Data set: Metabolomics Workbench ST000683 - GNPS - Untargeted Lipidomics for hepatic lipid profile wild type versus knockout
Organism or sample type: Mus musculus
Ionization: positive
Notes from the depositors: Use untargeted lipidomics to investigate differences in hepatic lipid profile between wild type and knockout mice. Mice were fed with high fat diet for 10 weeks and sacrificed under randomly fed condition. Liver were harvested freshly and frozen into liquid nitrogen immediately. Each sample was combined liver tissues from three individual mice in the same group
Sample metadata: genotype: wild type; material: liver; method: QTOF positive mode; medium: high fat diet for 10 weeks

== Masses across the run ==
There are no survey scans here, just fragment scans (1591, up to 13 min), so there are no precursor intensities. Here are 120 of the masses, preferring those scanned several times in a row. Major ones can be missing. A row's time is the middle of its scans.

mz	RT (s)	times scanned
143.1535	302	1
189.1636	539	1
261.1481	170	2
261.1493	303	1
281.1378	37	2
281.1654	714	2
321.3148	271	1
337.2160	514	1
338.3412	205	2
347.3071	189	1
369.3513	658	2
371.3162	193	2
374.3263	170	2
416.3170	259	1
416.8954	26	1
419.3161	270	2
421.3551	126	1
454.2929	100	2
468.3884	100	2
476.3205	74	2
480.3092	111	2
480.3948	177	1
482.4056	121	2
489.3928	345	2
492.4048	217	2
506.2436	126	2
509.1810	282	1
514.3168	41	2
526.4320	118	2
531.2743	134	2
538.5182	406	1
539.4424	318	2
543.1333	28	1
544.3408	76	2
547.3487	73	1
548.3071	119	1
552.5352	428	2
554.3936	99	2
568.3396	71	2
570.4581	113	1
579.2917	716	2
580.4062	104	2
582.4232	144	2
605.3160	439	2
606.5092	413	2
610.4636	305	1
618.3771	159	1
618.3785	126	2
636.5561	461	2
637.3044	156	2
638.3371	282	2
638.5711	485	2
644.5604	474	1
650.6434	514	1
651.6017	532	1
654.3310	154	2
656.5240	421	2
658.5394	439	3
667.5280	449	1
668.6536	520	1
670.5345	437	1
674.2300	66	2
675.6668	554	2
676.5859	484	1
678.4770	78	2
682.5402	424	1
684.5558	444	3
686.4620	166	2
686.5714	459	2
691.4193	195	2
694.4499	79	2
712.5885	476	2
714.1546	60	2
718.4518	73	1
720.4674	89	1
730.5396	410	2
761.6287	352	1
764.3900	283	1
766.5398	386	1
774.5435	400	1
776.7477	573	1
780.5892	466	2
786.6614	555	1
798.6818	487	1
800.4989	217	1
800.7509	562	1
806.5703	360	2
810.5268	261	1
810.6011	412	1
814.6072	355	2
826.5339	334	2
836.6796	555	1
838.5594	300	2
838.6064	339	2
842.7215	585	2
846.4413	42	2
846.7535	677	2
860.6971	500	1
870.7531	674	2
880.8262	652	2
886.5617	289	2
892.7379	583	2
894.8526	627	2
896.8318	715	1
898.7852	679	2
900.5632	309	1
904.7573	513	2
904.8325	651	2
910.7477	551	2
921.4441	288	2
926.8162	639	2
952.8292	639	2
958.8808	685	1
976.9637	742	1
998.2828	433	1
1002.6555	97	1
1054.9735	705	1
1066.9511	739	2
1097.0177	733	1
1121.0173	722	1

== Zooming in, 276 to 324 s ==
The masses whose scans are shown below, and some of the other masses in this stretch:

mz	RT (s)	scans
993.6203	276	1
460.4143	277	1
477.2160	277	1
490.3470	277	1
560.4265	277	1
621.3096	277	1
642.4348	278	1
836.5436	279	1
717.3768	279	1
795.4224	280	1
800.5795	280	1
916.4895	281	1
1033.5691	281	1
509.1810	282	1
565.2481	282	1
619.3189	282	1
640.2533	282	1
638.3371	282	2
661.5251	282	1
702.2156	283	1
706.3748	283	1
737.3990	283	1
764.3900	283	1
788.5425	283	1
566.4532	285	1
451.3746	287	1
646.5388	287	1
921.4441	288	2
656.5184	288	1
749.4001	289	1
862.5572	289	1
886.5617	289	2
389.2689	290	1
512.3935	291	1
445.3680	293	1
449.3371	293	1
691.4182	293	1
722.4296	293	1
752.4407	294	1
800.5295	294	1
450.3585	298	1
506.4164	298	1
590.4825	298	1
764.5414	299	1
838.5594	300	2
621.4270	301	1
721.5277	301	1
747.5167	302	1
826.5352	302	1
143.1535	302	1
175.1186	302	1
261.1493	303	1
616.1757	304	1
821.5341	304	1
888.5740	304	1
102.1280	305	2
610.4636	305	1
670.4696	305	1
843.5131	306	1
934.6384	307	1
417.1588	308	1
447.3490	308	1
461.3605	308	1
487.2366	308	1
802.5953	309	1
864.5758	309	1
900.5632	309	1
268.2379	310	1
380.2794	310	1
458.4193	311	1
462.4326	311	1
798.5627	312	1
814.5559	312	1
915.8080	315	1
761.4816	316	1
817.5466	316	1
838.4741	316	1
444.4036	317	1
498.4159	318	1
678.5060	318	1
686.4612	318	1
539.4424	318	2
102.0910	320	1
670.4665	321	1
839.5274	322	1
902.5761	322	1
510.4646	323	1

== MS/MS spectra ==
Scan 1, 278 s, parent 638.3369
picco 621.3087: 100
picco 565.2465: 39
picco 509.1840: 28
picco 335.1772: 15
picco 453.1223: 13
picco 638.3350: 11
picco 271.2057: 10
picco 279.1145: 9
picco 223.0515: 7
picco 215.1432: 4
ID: Ion formula probably C33H54NO7P2+. Estimated probability 0.59.
Fragment ions: 638.3350 C33H54NO7P2+ (precursor); 621.3087 C33H51O7P2+ (loss of NH3); 565.2465 C29H43O7P2+ (loss of C4H11N); 509.1840 C25H35O7P2+ (loss of C8H19N); 453.1223 C21H27O7P2+ (loss of C12H27N); 335.1772 C19H28O3P+; 279.1145 C15H20O3P+; 271.2057 C19H27O+; 223.0515 C11H12O3P+; 215.1432 C15H19O+
Chance of each structure for C33H50O7P2 [M+NH4]+: CC(C)(C)c1ccc(OP2OCC3(CO2)COP(=O)(Oc2ccc(C(C)(C)C)cc2C(C)(C)C)OC3)c(C(C)(C)C)c1, p=0.39; none of these, p=0.61

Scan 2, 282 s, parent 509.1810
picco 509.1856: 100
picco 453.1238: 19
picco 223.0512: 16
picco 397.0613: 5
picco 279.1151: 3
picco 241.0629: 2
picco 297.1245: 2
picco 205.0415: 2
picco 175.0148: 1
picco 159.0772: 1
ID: Reads as metal adduct ion. Estimated probability 0.66.

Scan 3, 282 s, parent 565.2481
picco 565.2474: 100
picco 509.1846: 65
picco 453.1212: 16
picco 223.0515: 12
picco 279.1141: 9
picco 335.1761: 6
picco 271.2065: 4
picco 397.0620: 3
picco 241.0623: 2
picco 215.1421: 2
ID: Ion formula probably C29H43O7P2+. Estimated probability 0.58.
Fragment ions: 565.2474 C29H43O7P2+ (precursor); 509.1846 C25H35O7P2+ (loss of C4H8); 453.1212 C21H27O7P2+ (loss of C8H16); 397.0620 C17H19O7P2+ (loss of C12H24); 279.1141 C15H20O3P+; 271.2065 C19H27O+; 223.0515 C11H12O3P+

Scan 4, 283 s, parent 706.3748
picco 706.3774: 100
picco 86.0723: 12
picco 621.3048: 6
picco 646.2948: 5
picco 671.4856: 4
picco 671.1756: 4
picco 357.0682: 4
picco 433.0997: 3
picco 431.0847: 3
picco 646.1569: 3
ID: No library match. Formula: undetermined.

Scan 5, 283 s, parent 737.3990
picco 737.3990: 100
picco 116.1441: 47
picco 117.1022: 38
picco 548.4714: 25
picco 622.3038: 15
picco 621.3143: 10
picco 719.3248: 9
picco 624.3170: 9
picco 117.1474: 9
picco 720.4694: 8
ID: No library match. Formula: undetermined. Fragments with one fitting formula: 117.1022 C5H13N2O+, 116.1441 C7H18N+.

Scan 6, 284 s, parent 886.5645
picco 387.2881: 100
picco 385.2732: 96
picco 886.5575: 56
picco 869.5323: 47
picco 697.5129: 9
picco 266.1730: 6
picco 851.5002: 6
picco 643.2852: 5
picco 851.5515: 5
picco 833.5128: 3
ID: C50H81NO10P+; most likely C50H77O10P as [M+NH4]+. No structure assigned. Estimated probability 0.86. Likely class: Glycerophospholipids. A better scan would help confirm this.
Fragment ions: 886.5575 C50H81NO10P+ (precursor); 869.5323 C50H78O10P+ (loss of NH3); 387.2881 C25H39O3+

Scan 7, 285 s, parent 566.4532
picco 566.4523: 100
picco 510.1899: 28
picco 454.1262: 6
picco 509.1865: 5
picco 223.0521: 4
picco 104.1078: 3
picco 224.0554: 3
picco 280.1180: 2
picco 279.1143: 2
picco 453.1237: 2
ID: Ion formula probably C30H65NO6P+.

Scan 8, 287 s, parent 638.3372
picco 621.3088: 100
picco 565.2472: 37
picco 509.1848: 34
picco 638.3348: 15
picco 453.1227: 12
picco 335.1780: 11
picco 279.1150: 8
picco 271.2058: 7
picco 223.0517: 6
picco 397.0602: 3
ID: Ion formula probably C33H54NO7P2+. Estimated probability 0.59.
Fragment ions: 638.3348 C33H54NO7P2+ (precursor); 621.3088 C33H51O7P2+ (loss of NH3); 565.2472 C29H43O7P2+ (loss of C4H11N); 509.1848 C25H35O7P2+ (loss of C8H19N); 453.1227 C21H27O7P2+ (loss of C12H27N); 279.1150 C15H20O3P+; 271.2058 C19H27O+; 223.0517 C11H12O3P+
Chance of each structure for C33H50O7P2 [M+NH4]+: CC(C)(C)c1ccc(OP2OCC3(CO2)COP(=O)(Oc2ccc(C(C)(C)C)cc2C(C)(C)C)OC3)c(C(C)(C)C)c1, p=0.39; none of these, p=0.61

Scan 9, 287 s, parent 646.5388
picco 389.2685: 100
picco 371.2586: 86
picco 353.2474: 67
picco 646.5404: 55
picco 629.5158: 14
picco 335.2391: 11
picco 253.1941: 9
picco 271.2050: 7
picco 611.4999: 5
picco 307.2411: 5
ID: Ion formula probably C40H72NO5+. Estimated probability 0.65.
Fragment ions: 646.5404 C40H72NO5+ (precursor); 629.5158 C40H69O5+ (loss of NH3); 611.4999 C40H67O4+ (loss of H2O + NH3); 389.2685 C24H37O4+; 353.2474 C24H33O2+; 307.2411 C23H31+; 271.2050 C19H27O+; 253.1941 C19H25+

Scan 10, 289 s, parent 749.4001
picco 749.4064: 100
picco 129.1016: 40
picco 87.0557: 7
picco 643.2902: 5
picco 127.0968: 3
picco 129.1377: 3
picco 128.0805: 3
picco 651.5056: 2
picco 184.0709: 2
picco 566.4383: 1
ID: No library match. Formula: undetermined. Fragments with one fitting formula: 129.1377 C7H17N2+, 87.0557 C3H7N2O+.

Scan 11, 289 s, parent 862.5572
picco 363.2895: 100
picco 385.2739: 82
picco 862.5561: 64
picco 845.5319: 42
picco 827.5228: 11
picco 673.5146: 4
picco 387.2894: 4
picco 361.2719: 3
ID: Ion formula probably C48H81NO10P+.
Fragment ions: 862.5561 C48H81NO10P+ (precursor); 845.5319 C48H78O10P+ (loss of NH3); 827.5228 C48H76O9P+ (loss of H2O + NH3); 385.2739 C25H37O3+; 363.2895 C23H39O3+

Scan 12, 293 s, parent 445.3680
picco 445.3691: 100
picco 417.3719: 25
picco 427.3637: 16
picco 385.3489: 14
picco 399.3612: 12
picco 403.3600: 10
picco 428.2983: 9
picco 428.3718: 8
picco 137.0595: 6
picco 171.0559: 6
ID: Ion formula probably C29H49O3+. Another ion of the same compound would help confirm this.

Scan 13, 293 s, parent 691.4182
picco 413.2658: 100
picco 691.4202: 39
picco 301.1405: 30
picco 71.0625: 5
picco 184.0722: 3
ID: Ion formula probably C40H60NaO8+. A better scan would help confirm this. Estimated probability 0.74.
Fragment ions: 691.4202 C40H60NaO8+ (precursor); 413.2658 C24H38NaO4+; 301.1405 C16H22NaO4+

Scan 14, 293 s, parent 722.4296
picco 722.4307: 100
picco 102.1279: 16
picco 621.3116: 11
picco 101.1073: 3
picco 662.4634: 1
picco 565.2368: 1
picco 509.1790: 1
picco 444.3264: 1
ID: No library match. Formula: undetermined. Fragments with one fitting formula: 102.1279 C6H16N+, 101.1073 C5H13N2+.

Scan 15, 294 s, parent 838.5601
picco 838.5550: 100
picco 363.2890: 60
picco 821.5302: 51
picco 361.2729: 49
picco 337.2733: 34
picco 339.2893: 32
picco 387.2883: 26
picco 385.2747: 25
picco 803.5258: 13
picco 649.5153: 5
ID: C46H81NO10P+; most likely C46H77O10P as [M+NH4]+. No structure assigned. Estimated probability 0.91. Likely class: Glycerophospholipids.
Fragment ions: 838.5550 C46H81NO10P+ (precursor); 821.5302 C46H78O10P+ (loss of NH3); 803.5258 C46H76O9P+ (loss of H2O + NH3); 387.2883 C25H39O3+; 385.2747 C25H37O3+; 363.2890 C23H39O3+; 361.2729 C23H37O3+; 339.2893 C21H39O3+; 337.2733 C21H37O3+

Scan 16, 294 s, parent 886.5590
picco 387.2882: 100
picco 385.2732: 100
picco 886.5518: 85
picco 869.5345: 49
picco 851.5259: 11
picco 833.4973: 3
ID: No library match. Formula: undetermined. Precursor loses NH3 to 869.5345, H2O + NH3 to 851.5259.

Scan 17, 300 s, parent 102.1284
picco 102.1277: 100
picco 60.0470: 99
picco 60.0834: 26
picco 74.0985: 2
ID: Ion formula probably C6H16N+.

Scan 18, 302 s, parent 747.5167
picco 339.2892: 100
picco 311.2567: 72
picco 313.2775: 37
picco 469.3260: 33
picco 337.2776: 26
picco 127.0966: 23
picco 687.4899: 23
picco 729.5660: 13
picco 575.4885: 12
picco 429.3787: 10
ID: C40H76O10P+; most likely C40H75O10P as [M+H]+. No structure assigned. Estimated probability 0.82. Likely class: Glycerophospholipids.
Fragment ions: 575.4885 C33H67O7+ (loss of C7H9O3P); 469.3260 C23H50O7P+; 339.2892 C21H39O3+; 311.2567 C19H35O3+

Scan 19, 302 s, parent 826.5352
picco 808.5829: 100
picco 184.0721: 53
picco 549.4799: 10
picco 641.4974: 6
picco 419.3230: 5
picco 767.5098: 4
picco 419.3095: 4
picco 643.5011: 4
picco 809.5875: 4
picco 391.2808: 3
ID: Level 3: PC 40:10 | C48H76NO8P | [M+H]+. Only the total of carbons and double bonds is known.
Fragment ions: 184.0721 C5H15NO4P+

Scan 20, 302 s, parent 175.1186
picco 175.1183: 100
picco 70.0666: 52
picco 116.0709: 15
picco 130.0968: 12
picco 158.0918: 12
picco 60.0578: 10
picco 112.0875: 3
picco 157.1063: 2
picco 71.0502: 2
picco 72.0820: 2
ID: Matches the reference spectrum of Arginine. Formula C6H14N4O2, ion [M+H]+, structure N=C(N)NCCCC(N)C(=O)O. Belongs to Organic acids and derivatives / Carboxylic acids and derivatives.
Fragment ions: 175.1183 C6H15N4O2+ (precursor); 158.0918 C6H12N3O2+ (loss of NH3); 130.0968 C5H12N3O+ (loss of CH3NO); 116.0709 C5H10NO2+ (loss of CH5N3); 112.0875 C5H10N3+ (loss of CH5NO2)

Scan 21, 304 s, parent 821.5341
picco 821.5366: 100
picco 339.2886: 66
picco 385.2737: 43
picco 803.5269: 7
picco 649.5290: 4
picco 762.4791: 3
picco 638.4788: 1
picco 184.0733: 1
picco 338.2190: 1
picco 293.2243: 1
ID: Appears at about the same time as scan 15, and the two masses fit one molecule, C46H77O10P, as [M+NH4]+ there and [M+H]+ here. The ion is then C46H78O10P+.
Fragment ions: 821.5366 C46H78O10P+ (precursor); 803.5269 C46H76O9P+ (loss of H2O); 649.5290 C40H74O4P+ (loss of C6H4O6); 339.2886 C21H39O3+

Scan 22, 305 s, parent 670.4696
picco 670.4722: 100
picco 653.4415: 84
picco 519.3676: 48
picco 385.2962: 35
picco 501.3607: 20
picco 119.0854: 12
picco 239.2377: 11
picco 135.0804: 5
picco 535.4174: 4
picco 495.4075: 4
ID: Ion formula probably C40H64NO7+. Estimated probability 0.62.
Fragment ions: 670.4722 C40H64NO7+ (precursor); 653.4415 C40H61O7+ (loss of NH3); 519.3676 C31H51O6+ (loss of C9H13NO); 385.2962 C22H41O5+; 239.2377 C16H31O+; 135.0804 C9H11O+; 119.0854 C9H11+

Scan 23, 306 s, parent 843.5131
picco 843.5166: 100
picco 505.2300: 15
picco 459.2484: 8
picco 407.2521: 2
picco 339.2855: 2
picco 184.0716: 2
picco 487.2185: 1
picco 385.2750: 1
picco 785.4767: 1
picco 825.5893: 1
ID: C46H77NaO10P+; most likely C46H77O10P as [M+Na]+. No structure assigned. Estimated probability 0.97. Likely class: Glycerophospholipids.
Fragment ions: 843.5166 C46H77NaO10P+ (precursor); 505.2300 C25H39NaO7P+; 385.2750 C25H37O3+; 339.2855 C19H40NaO3+

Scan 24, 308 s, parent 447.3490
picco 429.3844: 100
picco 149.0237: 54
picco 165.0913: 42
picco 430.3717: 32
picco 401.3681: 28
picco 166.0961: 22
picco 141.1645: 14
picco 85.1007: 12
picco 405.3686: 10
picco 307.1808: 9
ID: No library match. Formula: undetermined. Fragments with one fitting formula: 141.1645 C10H21+, 85.1007 C6H13+.

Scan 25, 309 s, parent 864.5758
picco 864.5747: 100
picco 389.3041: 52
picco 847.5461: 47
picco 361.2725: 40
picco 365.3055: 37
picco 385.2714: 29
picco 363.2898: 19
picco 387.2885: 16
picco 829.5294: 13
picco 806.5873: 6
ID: Ion formula probably C48H83NO10P+.
Fragment ions: 864.5747 C48H83NO10P+ (precursor); 847.5461 C48H80O10P+ (loss of NH3); 389.3041 C25H41O3+; 387.2885 C25H39O3+; 365.3055 C23H41O3+; 363.2898 C23H39O3+; 361.2725 C23H37O3+

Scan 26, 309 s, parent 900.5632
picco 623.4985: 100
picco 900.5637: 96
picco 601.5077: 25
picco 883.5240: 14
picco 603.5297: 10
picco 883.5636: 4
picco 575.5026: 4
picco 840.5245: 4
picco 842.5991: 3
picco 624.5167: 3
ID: PI 38:6, C47H79O13P, [M+NH4]+; phosphatidylinositol by its class-specific fragments. Sum composition; the individual chains are not resolved.

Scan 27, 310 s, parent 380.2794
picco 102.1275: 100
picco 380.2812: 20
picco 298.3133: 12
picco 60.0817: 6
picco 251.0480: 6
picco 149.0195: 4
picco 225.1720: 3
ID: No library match. Candidate ion formulas, none certain: C22H38NO4+ 0.63. Top candidate: [M+H]+ of C22H37NO4. If C22H38NO4+: assigned ions: 102.1275 C6H16N+, 60.0817 C3H10N+.

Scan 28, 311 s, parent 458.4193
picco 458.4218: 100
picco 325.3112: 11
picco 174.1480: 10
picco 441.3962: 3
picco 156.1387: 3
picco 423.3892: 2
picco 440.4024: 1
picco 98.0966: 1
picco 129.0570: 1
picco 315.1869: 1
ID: Ion formula probably C27H56NO4+. Estimated probability 0.71.
Fragment ions: 458.4218 C27H56NO4+ (precursor); 441.3962 C27H53O4+ (loss of NH3); 325.3112 C21H41O2+ (loss of C6H15NO2); 174.1480 C9H20NO2+; 156.1387 C9H18NO+; 98.0966 C6H12N+

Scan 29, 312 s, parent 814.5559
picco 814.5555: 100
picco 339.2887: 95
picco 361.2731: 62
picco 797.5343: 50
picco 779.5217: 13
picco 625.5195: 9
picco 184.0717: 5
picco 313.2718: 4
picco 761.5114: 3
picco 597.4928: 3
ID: C44H81NO10P+; most likely C44H77O10P as [M+NH4]+. No structure assigned. Estimated probability 0.98. Likely class: Glycerophospholipids.
Fragment ions: 814.5555 C44H81NO10P+ (precursor); 797.5343 C44H78O10P+ (loss of NH3); 779.5217 C44H76O9P+ (loss of H2O + NH3); 361.2731 C23H37O3+; 339.2887 C21H39O3+; 313.2718 C19H37O3+

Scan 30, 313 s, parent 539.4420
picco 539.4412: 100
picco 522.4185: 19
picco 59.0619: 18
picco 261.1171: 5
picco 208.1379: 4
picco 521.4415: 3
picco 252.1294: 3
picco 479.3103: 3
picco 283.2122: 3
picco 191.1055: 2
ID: Composition C31H59N2O5+; not identified further. Another ion of the same compound would help confirm this.

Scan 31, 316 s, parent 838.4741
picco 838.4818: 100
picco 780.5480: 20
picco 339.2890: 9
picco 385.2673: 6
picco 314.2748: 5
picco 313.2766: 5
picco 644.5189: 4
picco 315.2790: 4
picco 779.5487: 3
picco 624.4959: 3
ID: Ion formula probably C48H69KN3O7+. Another ion of the same compound would help confirm this.

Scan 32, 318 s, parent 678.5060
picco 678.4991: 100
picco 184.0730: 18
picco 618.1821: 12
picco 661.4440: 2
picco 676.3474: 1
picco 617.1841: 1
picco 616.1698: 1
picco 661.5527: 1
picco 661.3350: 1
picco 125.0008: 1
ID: PC 28:0, C36H72NO8P, [M+H]+; phosphatidylcholine by its class-specific fragments.
Fragment ions: 678.4991 C36H73NO8P+ (precursor); 184.0730 C5H15NO4P+

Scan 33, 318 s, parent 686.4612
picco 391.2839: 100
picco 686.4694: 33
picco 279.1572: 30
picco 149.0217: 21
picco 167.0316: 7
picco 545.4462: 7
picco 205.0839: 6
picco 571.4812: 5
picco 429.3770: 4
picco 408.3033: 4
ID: Ion formula probably C40H64NO8+. Another ion of the same compound would help confirm this. Estimated probability 0.61.
Fragment ions: 686.4694 C40H64NO8+ (precursor); 391.2839 C24H39O4+

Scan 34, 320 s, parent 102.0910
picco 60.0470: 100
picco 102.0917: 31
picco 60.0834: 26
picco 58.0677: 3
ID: Ion formula probably C5H12NO+.

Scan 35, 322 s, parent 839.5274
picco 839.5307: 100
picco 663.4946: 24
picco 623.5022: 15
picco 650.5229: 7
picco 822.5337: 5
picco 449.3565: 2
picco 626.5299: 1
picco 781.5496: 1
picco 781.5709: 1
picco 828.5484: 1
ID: Ion formula probably C48H72N4NaO7+. Another ion of the same compound would help confirm this. Estimated probability 0.71.
Fragment ions: 839.5307 C48H72N4NaO7+ (precursor); 449.3565 C23H49N2O6+

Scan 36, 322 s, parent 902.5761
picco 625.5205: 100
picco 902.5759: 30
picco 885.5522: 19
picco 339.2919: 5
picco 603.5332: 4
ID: C47H85NO13P+; most likely C47H81O13P as [M+NH4]+. No structure assigned. Estimated probability 1.00. Likely class: Glycerophospholipids.
Fragment ions: 902.5759 C47H85NO13P+ (precursor); 885.5522 C47H82O13P+ (loss of NH3)

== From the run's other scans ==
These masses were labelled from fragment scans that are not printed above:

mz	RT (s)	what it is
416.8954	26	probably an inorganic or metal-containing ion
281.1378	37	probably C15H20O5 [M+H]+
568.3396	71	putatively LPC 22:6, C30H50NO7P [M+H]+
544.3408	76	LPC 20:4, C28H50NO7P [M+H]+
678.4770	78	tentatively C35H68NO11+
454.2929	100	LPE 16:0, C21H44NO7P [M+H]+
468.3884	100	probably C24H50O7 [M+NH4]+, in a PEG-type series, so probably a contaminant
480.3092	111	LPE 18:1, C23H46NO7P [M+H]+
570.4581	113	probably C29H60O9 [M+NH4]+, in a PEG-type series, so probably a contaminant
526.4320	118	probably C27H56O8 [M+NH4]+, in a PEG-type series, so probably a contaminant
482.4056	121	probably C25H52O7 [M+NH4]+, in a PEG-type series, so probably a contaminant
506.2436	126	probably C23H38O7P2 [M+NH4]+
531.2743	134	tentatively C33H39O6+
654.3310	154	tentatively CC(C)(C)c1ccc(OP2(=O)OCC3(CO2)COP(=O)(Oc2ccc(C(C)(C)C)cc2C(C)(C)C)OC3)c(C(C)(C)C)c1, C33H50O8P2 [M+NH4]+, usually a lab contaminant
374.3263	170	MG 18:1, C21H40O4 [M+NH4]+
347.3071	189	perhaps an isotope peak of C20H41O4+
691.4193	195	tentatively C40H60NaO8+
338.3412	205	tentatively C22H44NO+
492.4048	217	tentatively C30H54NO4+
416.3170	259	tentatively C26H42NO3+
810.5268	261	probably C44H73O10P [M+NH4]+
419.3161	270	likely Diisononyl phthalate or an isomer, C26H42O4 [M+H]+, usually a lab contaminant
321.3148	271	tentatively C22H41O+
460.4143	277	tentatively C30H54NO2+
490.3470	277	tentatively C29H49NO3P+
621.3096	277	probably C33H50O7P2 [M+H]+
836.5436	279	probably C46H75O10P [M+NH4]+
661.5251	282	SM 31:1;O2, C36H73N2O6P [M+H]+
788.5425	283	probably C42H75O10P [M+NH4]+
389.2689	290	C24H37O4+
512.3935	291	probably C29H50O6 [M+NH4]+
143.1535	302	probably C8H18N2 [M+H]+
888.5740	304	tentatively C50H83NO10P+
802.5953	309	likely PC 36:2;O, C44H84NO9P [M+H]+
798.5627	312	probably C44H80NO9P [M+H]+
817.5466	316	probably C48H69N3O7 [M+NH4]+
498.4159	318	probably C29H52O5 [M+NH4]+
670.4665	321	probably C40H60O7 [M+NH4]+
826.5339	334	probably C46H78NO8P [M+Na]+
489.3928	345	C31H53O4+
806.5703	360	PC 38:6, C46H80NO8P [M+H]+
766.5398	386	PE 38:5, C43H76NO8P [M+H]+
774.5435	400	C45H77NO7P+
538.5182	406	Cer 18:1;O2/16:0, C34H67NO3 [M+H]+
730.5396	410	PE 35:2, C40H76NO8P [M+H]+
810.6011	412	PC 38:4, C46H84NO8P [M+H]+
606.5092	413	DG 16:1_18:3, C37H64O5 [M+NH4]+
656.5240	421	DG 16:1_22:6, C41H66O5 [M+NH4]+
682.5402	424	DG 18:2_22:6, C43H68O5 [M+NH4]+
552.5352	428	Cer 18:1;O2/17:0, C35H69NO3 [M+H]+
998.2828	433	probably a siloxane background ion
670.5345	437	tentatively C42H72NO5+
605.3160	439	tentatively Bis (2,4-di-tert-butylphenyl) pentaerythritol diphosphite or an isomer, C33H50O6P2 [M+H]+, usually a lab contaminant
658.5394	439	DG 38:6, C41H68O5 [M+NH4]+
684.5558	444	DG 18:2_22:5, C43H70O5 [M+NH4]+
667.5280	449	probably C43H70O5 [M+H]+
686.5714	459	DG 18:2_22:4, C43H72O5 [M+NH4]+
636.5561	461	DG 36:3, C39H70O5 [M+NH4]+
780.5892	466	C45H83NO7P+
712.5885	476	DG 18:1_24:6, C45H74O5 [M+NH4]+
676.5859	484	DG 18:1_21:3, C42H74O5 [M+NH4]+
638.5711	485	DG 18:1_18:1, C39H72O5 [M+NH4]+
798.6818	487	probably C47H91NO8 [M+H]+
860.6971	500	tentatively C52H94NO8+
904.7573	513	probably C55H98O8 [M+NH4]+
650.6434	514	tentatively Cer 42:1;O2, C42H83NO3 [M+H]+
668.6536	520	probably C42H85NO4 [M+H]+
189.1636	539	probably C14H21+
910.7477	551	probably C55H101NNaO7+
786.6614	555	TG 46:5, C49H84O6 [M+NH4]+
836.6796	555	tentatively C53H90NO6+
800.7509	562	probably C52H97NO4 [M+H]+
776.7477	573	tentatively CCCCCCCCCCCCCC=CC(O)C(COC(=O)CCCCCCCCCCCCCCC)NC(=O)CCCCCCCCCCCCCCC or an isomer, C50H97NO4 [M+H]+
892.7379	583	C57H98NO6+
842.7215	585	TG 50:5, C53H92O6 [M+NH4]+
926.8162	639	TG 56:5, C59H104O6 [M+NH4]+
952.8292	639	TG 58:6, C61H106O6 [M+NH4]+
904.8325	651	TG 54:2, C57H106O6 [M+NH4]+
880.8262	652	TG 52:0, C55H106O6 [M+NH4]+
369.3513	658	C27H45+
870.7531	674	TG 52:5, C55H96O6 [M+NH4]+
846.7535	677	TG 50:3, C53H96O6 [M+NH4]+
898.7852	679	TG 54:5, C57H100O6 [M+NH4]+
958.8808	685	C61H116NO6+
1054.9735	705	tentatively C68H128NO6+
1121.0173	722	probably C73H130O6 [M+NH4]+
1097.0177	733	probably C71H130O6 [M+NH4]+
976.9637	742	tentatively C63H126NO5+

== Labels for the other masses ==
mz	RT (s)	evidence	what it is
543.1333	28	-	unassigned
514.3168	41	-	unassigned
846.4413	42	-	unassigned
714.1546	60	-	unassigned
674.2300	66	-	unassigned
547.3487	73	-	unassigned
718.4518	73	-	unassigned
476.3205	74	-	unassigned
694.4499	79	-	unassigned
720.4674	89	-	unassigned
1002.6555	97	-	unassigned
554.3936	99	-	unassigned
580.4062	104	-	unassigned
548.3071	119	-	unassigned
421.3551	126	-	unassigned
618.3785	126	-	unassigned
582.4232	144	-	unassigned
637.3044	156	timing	probably [M+H]+ of the molecule that gives 654.3310 (C33H50O8P2), usually a lab contaminant
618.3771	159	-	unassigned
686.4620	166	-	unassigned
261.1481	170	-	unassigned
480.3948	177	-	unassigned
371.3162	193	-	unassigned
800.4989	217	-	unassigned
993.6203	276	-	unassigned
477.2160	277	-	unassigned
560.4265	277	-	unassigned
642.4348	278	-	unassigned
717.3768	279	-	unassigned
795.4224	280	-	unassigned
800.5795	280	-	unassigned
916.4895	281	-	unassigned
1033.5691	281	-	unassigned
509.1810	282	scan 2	probably a metal adduct ion
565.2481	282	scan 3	tentatively C29H43O7P2+
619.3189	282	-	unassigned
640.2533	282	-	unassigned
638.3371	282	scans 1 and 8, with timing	probably [M+NH4]+ of the molecule that gives 621.3096 (C33H50O7P2)
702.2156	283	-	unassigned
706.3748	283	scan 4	unassigned
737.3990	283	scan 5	unassigned
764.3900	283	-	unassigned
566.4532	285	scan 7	tentatively C30H65NO6P+
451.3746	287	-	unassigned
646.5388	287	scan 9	tentatively C40H72NO5+
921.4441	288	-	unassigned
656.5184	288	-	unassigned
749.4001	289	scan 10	unassigned
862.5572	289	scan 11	tentatively C48H81NO10P+
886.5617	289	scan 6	probably C50H77O10P [M+NH4]+
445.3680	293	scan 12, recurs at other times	tentatively C29H49O3+ (perhaps background, or a peak's tail)
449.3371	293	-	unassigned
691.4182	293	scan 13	tentatively C40H60NaO8+
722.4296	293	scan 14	unassigned
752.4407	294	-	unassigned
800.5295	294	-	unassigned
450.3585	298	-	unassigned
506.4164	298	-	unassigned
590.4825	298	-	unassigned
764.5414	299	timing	probably [M+NH4]+ of the molecule that gives 747.5167 (C40H75O10P)
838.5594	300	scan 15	probably C46H77O10P [M+NH4]+
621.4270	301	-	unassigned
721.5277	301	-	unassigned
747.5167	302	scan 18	probably C40H75O10P [M+H]+
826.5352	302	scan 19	PC 40:10, C48H76NO8P [M+H]+
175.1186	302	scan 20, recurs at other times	putatively Arginine, C6H14N4O2 [M+H]+ (perhaps background, or a peak's tail)
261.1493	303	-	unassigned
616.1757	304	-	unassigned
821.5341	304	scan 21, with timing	probably [M+H]+ of the molecule that gives 838.5594 (C46H77O10P)
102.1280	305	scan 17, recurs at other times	tentatively C6H16N+ (perhaps background, or a peak's tail)
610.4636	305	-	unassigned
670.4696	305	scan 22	tentatively C40H64NO7+
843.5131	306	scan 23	probably C46H77O10P [M+Na]+
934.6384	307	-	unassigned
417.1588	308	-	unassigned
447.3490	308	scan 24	unassigned
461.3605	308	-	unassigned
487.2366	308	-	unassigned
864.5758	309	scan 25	tentatively C48H83NO10P+
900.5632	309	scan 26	PI 38:6, C47H79O13P [M+NH4]+
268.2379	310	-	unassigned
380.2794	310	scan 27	unassigned
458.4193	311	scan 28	tentatively C27H56NO4+
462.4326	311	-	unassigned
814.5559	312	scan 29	probably C44H77O10P [M+NH4]+
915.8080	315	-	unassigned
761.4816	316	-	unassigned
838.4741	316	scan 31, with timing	probably [M+K]+ of the molecule that gives 817.5466 (C48H69N3O7)
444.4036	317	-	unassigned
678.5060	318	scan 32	PC 28:0, C36H72NO8P [M+H]+
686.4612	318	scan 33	tentatively C40H64NO8+
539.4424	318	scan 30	probably C31H59N2O5+
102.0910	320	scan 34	tentatively C5H12NO+
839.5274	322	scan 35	tentatively C48H72N4NaO7+
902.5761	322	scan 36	probably C47H81O13P [M+NH4]+
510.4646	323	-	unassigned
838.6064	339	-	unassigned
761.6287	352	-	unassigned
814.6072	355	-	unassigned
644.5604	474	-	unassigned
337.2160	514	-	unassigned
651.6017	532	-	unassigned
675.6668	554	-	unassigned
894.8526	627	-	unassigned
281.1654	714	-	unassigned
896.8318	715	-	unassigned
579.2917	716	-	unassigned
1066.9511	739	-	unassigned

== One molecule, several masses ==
- At 154 s, 2 masses probably come from one molecule, tentatively CC(C)(C)c1ccc(OP2(=O)OCC3(CO2)COP(=O)(Oc2ccc(C(C)(C)C)cc2C(C)(C)C)OC3)c(C(C)(C)C)c1 (C33H50O8P2), usually a lab contaminant: 654.3310 [M+NH4]+ and 637.3044 [M+H]+.
- At 277 s, 2 masses probably come from one molecule, C33H50O7P2: 621.3096 [M+H]+ and 638.3371 [M+NH4]+.
- At 300 s, 2 masses probably come from one molecule, C46H77O10P: 838.5594 [M+NH4]+ and 821.5341 [M+H]+.
- At 302 s, 2 masses probably come from one molecule, C40H75O10P: 747.5167 [M+H]+ and 764.5414 [M+NH4]+.
- At 316 s, 2 masses probably come from one molecule, C48H69N3O7: 817.5466 [M+NH4]+ and 838.4741 [M+K]+.